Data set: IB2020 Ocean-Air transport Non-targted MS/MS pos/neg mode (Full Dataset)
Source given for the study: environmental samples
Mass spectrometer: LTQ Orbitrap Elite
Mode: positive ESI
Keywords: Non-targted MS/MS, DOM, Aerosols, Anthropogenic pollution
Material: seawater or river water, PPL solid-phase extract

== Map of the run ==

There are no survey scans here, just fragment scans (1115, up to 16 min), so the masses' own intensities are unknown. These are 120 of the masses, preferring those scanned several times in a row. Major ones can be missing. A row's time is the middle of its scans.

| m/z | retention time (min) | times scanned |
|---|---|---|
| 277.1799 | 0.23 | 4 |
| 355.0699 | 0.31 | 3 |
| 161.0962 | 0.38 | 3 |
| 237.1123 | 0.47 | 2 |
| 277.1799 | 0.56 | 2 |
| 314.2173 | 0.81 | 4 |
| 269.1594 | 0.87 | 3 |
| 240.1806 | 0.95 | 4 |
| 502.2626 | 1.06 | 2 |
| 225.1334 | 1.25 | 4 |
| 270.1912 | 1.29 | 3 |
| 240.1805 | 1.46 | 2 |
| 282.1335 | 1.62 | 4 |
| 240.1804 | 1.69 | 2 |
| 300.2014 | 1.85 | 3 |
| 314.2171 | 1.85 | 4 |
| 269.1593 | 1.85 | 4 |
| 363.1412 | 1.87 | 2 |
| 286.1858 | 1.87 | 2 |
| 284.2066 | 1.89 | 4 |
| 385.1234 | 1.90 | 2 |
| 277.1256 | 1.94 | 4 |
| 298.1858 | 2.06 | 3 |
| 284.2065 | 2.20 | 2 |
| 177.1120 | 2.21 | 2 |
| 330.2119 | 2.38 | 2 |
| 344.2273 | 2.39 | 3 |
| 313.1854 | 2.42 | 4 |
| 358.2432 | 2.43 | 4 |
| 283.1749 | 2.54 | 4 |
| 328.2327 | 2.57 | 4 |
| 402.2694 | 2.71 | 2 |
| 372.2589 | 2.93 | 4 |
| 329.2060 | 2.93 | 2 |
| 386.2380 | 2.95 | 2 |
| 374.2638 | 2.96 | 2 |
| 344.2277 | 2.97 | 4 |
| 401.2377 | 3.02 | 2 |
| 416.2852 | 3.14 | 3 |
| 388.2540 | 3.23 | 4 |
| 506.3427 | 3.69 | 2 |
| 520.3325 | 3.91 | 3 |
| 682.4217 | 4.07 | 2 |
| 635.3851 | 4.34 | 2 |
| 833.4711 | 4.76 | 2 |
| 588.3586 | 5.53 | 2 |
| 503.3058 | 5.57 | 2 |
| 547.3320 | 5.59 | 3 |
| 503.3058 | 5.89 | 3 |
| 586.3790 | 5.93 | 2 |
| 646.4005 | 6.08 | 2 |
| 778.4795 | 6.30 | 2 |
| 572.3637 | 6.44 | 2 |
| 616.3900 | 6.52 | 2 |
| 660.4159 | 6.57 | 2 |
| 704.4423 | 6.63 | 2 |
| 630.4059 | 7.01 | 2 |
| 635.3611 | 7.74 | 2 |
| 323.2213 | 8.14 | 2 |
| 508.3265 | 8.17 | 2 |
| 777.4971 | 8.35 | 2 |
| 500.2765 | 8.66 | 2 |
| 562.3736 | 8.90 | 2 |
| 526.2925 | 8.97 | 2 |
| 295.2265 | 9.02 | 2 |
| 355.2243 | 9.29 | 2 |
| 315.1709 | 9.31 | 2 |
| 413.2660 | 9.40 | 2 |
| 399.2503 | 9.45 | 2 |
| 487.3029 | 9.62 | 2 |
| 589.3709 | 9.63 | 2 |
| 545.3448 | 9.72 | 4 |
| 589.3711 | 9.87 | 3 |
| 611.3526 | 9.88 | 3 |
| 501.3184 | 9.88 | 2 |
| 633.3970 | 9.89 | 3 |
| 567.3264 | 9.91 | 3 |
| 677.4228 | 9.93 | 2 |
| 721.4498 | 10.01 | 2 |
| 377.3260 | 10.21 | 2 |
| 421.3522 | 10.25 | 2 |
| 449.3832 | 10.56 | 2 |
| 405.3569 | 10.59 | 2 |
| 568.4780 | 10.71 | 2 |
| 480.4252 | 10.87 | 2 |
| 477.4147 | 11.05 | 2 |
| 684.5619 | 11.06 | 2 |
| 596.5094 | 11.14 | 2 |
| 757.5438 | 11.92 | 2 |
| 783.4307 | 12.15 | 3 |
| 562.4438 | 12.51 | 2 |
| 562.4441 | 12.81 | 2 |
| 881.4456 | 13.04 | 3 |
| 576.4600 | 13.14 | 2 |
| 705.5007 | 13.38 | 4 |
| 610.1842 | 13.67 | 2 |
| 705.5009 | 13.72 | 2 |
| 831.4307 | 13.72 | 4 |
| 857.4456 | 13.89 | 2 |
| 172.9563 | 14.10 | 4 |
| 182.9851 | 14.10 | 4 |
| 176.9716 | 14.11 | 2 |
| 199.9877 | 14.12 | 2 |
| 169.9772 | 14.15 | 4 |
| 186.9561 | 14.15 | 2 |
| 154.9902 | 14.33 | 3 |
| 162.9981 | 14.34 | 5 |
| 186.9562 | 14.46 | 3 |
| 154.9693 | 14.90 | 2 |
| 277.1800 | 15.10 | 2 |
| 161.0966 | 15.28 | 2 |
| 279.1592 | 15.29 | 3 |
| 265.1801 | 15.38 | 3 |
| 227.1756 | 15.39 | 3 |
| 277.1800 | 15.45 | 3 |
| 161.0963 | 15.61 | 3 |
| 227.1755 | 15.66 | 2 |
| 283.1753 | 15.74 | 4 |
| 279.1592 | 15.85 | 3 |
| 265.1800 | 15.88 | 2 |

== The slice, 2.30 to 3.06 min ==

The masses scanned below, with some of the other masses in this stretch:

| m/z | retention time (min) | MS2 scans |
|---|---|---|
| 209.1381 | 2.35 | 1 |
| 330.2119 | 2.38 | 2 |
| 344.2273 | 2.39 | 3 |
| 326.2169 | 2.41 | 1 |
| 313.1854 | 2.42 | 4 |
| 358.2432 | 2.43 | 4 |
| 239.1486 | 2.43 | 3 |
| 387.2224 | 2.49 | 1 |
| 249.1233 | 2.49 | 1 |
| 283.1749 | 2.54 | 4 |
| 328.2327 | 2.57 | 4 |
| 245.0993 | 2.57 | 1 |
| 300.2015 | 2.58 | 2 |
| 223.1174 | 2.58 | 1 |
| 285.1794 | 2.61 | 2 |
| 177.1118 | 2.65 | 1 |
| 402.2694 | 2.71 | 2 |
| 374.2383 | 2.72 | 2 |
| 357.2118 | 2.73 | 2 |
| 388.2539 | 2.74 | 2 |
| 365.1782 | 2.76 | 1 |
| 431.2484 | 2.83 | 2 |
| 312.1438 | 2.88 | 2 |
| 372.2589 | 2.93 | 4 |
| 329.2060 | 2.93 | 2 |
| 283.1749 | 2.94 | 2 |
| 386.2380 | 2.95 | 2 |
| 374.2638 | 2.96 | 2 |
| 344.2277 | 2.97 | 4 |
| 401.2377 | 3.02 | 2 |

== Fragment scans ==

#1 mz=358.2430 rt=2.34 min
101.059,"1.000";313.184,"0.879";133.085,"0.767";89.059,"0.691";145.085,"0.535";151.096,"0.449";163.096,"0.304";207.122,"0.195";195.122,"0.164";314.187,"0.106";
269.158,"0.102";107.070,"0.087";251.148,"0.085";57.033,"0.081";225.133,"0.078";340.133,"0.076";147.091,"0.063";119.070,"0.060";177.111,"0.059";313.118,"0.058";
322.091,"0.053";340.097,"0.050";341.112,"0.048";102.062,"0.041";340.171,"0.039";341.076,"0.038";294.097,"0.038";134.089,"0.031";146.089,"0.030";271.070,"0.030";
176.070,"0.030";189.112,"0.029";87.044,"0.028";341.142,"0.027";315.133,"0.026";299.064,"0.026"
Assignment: Likely formula C15H32O8 ([M+NH4]+, ion C15H36NO8+).
Peak formulas, by exact mass: 313.184 = C13H29O8+; 269.158 = C11H25O7+; 225.133 = C9H21O6+; 195.122 = C8H19O5+; 177.111 = C8H17O4+; 163.096 = C7H15O4+; 151.096 = C6H15O4+; 145.085 = C7H13O3+; 119.070 = C5H11O3+; 107.070 = C4H11O3+; 101.059 = C5H9O2+; 89.059 = C4H9O2+; 57.033 = C3H5O+

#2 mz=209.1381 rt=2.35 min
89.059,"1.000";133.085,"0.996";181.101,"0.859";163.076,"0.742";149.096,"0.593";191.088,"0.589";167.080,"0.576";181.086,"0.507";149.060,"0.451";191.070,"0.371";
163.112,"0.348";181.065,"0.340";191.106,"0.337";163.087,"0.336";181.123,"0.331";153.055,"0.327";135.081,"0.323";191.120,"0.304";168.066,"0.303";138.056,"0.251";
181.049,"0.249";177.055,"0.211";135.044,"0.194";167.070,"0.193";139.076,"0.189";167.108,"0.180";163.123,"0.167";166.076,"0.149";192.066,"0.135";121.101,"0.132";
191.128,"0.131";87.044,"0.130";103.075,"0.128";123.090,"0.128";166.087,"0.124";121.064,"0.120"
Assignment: Losses from the precursor: H2O to 191.128. By mass alone: 103.075 C5H11O2+, 89.059 C4H9O2+.

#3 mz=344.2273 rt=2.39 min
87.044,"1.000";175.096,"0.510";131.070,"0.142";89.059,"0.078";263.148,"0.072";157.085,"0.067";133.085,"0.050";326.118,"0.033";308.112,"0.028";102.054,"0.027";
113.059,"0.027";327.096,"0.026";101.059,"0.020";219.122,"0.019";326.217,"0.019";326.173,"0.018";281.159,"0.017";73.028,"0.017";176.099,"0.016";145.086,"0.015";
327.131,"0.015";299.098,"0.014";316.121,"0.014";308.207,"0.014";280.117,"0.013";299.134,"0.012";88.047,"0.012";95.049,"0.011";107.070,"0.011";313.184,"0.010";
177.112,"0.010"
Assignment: Likely heptaethylene glycol, OCCOCCOCCOCCOCCOCCOCCO (C14H30O8, [M+NH4]+).
Peak formulas, by exact mass: 263.148 = C12H23O6+; 175.096 = C8H15O4+; 157.085 = C8H13O3+; 131.070 = C6H11O3+; 89.059 = C4H9O2+; 87.044 = C4H7O2+
Possible structures for C14H30O8 [M+NH4]+ (probability): heptaethylene glycol, OCCOCCOCCOCCOCCOCCOCCO: 81%; not listed: 19%

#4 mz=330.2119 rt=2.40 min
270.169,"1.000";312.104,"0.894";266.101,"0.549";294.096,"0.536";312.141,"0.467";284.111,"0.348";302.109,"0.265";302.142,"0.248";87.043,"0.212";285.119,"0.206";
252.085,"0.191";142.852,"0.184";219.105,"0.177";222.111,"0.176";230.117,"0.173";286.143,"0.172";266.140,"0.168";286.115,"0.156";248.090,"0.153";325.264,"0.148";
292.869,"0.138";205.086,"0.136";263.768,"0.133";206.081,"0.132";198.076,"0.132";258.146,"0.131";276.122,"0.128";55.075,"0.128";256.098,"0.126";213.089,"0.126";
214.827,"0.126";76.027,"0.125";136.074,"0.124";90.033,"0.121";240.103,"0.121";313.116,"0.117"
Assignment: Best ion formula, uncertain: C13H32NO8+. Another ion of the same compound would help confirm this.

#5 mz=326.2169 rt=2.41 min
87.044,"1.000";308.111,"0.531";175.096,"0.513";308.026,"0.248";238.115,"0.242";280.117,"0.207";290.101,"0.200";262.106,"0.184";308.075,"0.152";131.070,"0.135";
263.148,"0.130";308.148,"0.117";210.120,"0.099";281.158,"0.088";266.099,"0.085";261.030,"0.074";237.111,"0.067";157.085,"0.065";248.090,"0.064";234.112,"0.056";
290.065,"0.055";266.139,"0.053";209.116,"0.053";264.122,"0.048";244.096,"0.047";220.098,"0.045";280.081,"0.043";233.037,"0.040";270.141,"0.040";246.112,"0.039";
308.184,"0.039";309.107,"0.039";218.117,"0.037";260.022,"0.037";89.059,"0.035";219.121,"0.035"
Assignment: Best ion formula, uncertain: C14H32NO7+. This scan alone may not settle the call.

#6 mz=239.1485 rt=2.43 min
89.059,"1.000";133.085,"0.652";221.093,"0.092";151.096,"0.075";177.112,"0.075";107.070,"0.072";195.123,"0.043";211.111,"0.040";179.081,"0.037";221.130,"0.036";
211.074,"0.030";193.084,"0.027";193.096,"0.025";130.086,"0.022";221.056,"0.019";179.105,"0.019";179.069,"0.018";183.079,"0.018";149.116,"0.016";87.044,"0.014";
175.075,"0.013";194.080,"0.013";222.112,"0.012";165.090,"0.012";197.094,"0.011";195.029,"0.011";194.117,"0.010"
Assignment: Likely pentaethylene glycol, OCCOCCOCCOCCOCCO (C10H22O6, [M+H]+).
Peak formulas, by exact mass: 177.112 = C8H17O4+; 151.096 = C6H15O4+; 107.070 = C4H11O3+; 89.059 = C4H9O2+
Possible structures for C10H22O6 [M+H]+ (probability): pentaethylene glycol, OCCOCCOCCOCCOCCO: 83%; not listed: 17%

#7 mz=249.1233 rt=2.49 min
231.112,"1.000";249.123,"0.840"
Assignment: Likely formula C13H16N2O3 ([M+H]+, ion C13H17N2O3+). This scan alone may not settle the call.
Peak formulas, by exact mass: 249.123 = C13H17N2O3+ (precursor); 231.112 = C13H15N2O2+

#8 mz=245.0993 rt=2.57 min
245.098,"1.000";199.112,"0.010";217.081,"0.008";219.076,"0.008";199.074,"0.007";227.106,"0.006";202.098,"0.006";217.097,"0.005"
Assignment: Composition C9H18NaO6+; not identified further. Another ion of the same compound would help confirm this.

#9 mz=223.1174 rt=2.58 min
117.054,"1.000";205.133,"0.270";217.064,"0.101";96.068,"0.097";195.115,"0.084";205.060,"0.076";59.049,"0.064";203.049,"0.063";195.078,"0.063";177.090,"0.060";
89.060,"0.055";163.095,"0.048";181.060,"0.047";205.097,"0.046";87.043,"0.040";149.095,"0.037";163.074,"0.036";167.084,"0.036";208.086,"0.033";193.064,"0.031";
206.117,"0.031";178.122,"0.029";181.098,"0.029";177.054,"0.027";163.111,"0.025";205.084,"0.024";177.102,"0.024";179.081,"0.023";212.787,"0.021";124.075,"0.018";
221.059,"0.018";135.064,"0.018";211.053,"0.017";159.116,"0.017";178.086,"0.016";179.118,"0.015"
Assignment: By mass alone: 117.054 C5H9O3+, 89.060 C4H9O2+, 59.049 C3H7O+. Tentative formulas, best first: C9H19O6+ 0.47.

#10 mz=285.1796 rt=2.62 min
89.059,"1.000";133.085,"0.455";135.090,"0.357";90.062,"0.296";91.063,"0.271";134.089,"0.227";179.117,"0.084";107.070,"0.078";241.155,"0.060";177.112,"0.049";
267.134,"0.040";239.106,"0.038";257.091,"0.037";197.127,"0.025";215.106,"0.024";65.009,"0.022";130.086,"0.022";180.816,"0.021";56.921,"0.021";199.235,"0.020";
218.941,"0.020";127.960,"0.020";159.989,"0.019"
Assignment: By mass alone: 107.070 C4H11O3+, 89.059 C4H9O2+.

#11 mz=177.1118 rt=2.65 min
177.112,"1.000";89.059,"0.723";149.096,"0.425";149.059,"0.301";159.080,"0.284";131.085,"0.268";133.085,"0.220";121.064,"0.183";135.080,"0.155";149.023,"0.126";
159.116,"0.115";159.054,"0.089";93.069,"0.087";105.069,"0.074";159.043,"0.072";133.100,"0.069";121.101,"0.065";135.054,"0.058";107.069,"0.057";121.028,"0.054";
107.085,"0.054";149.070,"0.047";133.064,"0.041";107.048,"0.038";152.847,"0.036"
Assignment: Composition C8H17O4+; not identified further.

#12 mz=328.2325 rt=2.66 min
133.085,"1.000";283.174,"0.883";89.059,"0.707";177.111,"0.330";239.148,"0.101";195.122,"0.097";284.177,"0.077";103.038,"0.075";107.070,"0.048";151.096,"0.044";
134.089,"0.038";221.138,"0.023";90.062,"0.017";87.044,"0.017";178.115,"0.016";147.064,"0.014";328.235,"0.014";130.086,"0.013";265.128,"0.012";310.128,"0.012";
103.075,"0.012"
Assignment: [M+NH4]+ of C14H30O7; best candidate, uncertain: CCOCCOCCOCCOCCOCCOCCO.
Peak formulas, by exact mass: 328.235 = C14H34NO7+ (precursor); 283.174 = C12H27O7+; 239.148 = C10H23O6+; 195.122 = C8H19O5+; 177.111 = C8H17O4+; 151.096 = C6H15O4+; 107.070 = C4H11O3+; 103.038 = C4H7O3+; 89.059 = C4H9O2+
Possible structures for C14H30O7 [M+NH4]+ (probability): CCOCCOCCOCCOCCOCCOCCO: 62%; not listed: 38%

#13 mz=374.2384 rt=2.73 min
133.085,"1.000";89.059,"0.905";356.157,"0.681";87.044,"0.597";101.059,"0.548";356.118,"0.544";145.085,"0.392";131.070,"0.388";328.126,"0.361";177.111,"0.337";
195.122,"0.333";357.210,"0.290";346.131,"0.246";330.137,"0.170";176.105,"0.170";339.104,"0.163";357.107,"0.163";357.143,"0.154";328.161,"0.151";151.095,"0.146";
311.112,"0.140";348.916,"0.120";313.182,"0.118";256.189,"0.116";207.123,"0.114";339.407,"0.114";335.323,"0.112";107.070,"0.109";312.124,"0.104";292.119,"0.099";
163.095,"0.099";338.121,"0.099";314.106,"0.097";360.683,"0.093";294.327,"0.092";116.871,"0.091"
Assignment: Likely formula C15H32O9 ([M+NH4]+, ion C15H36NO9+). This scan alone may not settle the call.
Peak formulas, by exact mass: 357.210 = C15H33O9+; 256.189 = C14H26NO3+; 195.122 = C8H19O5+; 177.111 = C8H17O4+; 176.105 = C11H14NO+; 163.095 = C7H15O4+; 151.095 = C6H15O4+; 145.085 = C7H13O3+; 131.070 = C6H11O3+; 107.070 = C4H11O3+; 101.059 = C5H9O2+; 89.059 = C4H9O2+; 87.044 = C4H7O2+
Possible structures for C15H32O9 [M+NH4]+ (probability): 1,3-bis[2-[2-(2-hydroxyethoxy)ethoxy]ethoxy]propan-2-ol, OCCOCCOCCOCC(O)COCCOCCOCCO: 13%; OCCOCCOCCOCCOCC(O)COCCOCCO (in silico): 8%; OCCOCCOCCOCCOCCOCCOCC(O)CO: 4%; not listed: 75%

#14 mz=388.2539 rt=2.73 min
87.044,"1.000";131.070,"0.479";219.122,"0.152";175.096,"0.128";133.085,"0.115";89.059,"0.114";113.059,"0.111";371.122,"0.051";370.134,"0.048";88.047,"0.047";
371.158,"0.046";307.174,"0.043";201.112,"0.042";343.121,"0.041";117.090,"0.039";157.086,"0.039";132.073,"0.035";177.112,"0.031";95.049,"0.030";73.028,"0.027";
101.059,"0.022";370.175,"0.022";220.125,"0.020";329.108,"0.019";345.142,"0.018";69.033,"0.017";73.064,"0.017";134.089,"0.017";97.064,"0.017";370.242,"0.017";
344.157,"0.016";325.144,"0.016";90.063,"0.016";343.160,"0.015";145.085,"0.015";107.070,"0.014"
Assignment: Tentatively Octaethylene glycol, OCCOCCOCCOCCOCCOCCOCCOCCO or a related isomer (C16H34O9, [M+NH4]+).
Peak formulas, by exact mass: 307.174 = C14H27O7+; 201.112 = C10H17O4+; 175.096 = C8H15O4+; 131.070 = C6H11O3+; 113.059 = C6H9O2+; 89.059 = C4H9O2+; 87.044 = C4H7O2+
Possible structures for C16H34O9 [M+NH4]+ (probability): Octaethylene glycol, OCCOCCOCCOCCOCCOCCOCCOCCO: 45%; not listed: 55%

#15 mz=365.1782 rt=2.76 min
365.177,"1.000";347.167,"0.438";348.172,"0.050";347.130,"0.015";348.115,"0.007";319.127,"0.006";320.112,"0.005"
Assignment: Losses from the precursor: H2O to 347.167. Tentative formulas, best first: C20H29O4S+ 0.62. Top candidate: [M+H]+ of C20H28O4S.

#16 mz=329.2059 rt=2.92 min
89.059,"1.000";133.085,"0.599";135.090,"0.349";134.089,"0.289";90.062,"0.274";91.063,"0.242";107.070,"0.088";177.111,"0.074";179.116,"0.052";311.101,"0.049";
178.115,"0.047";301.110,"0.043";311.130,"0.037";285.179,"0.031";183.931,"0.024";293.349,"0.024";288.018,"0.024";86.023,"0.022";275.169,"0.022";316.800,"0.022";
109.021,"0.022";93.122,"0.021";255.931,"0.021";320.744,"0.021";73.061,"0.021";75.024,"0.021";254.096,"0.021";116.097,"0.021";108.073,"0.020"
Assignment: By mass alone: 107.070 C4H11O3+, 89.059 C4H9O2+.

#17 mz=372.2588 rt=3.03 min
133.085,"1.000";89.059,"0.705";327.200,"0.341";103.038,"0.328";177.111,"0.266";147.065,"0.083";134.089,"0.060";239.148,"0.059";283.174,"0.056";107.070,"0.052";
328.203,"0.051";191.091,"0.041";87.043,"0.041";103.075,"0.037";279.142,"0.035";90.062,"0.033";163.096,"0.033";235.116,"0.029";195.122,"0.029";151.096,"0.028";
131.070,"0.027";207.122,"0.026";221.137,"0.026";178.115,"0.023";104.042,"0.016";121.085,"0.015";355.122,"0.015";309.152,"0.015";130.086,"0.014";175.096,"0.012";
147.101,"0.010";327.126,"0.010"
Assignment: Likely formula C16H34O8 ([M+NH4]+, ion C16H38NO8+).
Peak formulas, by exact mass: 327.200 = C14H31O8+; 283.174 = C12H27O7+; 239.148 = C10H23O6+; 191.091 = C8H15O5+; 177.111 = C8H17O4+; 147.065 = C6H11O4+; 107.070 = C4H11O3+; 103.038 = C4H7O3+; 89.059 = C4H9O2+; 87.043 = C4H7O2+
Possible structures for C16H34O8 [M+NH4]+ (probability): CCOCCOCCOCCOCCOCCOCCOCCO: 13%; not listed: 87%

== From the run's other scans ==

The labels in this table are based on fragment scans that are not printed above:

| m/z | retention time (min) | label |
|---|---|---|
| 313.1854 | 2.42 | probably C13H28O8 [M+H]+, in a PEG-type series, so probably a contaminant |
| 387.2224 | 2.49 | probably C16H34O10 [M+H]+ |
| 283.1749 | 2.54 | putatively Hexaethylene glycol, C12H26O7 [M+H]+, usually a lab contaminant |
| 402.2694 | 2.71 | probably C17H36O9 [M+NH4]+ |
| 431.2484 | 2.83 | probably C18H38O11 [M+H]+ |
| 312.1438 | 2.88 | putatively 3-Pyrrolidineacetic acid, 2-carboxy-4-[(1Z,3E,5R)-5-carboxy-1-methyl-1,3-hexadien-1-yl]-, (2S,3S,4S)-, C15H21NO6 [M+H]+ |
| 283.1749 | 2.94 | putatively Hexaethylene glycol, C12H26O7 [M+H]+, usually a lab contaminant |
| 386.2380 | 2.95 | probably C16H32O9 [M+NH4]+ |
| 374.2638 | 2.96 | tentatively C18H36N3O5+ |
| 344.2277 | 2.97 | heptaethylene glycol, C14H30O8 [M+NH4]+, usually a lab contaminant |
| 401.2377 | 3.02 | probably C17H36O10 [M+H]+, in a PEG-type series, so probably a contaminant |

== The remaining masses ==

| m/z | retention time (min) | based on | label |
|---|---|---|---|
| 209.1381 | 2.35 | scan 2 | unknown |
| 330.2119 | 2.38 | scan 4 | tentatively C13H32NO8+ |
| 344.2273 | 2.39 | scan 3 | likely heptaethylene glycol, C14H30O8 [M+NH4]+, usually a lab contaminant |
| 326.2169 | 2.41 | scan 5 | tentatively C14H32NO7+ |
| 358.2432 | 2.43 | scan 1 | probably C15H32O8 [M+NH4]+ |
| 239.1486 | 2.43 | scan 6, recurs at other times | likely pentaethylene glycol, C10H22O6 [M+H]+, usually a lab contaminant (perhaps background, or a peak's tail) |
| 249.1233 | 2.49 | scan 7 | probably C13H16N2O3 [M+H]+ |
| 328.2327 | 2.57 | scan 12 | tentatively CCOCCOCCOCCOCCOCCOCCO, C14H30O7 [M+NH4]+, usually a lab contaminant |
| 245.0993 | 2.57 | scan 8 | probably C9H18NaO6+ |
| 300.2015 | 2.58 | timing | probably [M+NH4]+ of the molecule that gives 283.1749 (putatively Hexaethylene glycol), usually a lab contaminant |
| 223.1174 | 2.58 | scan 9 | unknown |
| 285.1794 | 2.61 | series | probably a PEG-type polymer or detergent, one of a series 44.026 Da apart in neutral mass |
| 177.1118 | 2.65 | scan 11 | probably C8H17O4+ |
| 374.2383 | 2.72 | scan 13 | probably C15H32O9 [M+NH4]+ |
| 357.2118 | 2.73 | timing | probably [M+H]+ of the molecule that gives 374.2383 (C15H32O9) |
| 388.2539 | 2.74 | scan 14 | tentatively Octaethylene glycol or an isomer, C16H34O9 [M+NH4]+, usually a lab contaminant |
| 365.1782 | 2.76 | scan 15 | unknown |
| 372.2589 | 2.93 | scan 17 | probably C16H34O8 [M+NH4]+, in a PEG-type series, so probably a contaminant |
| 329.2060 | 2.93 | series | probably a PEG-type polymer or detergent, one of a series 44.026 Da apart in neutral mass |

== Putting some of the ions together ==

- At 2.54 min, 2 masses probably come from one molecule, putatively Hexaethylene glycol (C12H26O7), usually a lab contaminant: 283.1749 [M+H]+ and 300.2015 [M+NH4]+.
- At 2.72 min, 2 masses probably come from one molecule, C15H32O9: 374.2383 [M+NH4]+ and 357.2118 [M+H]+.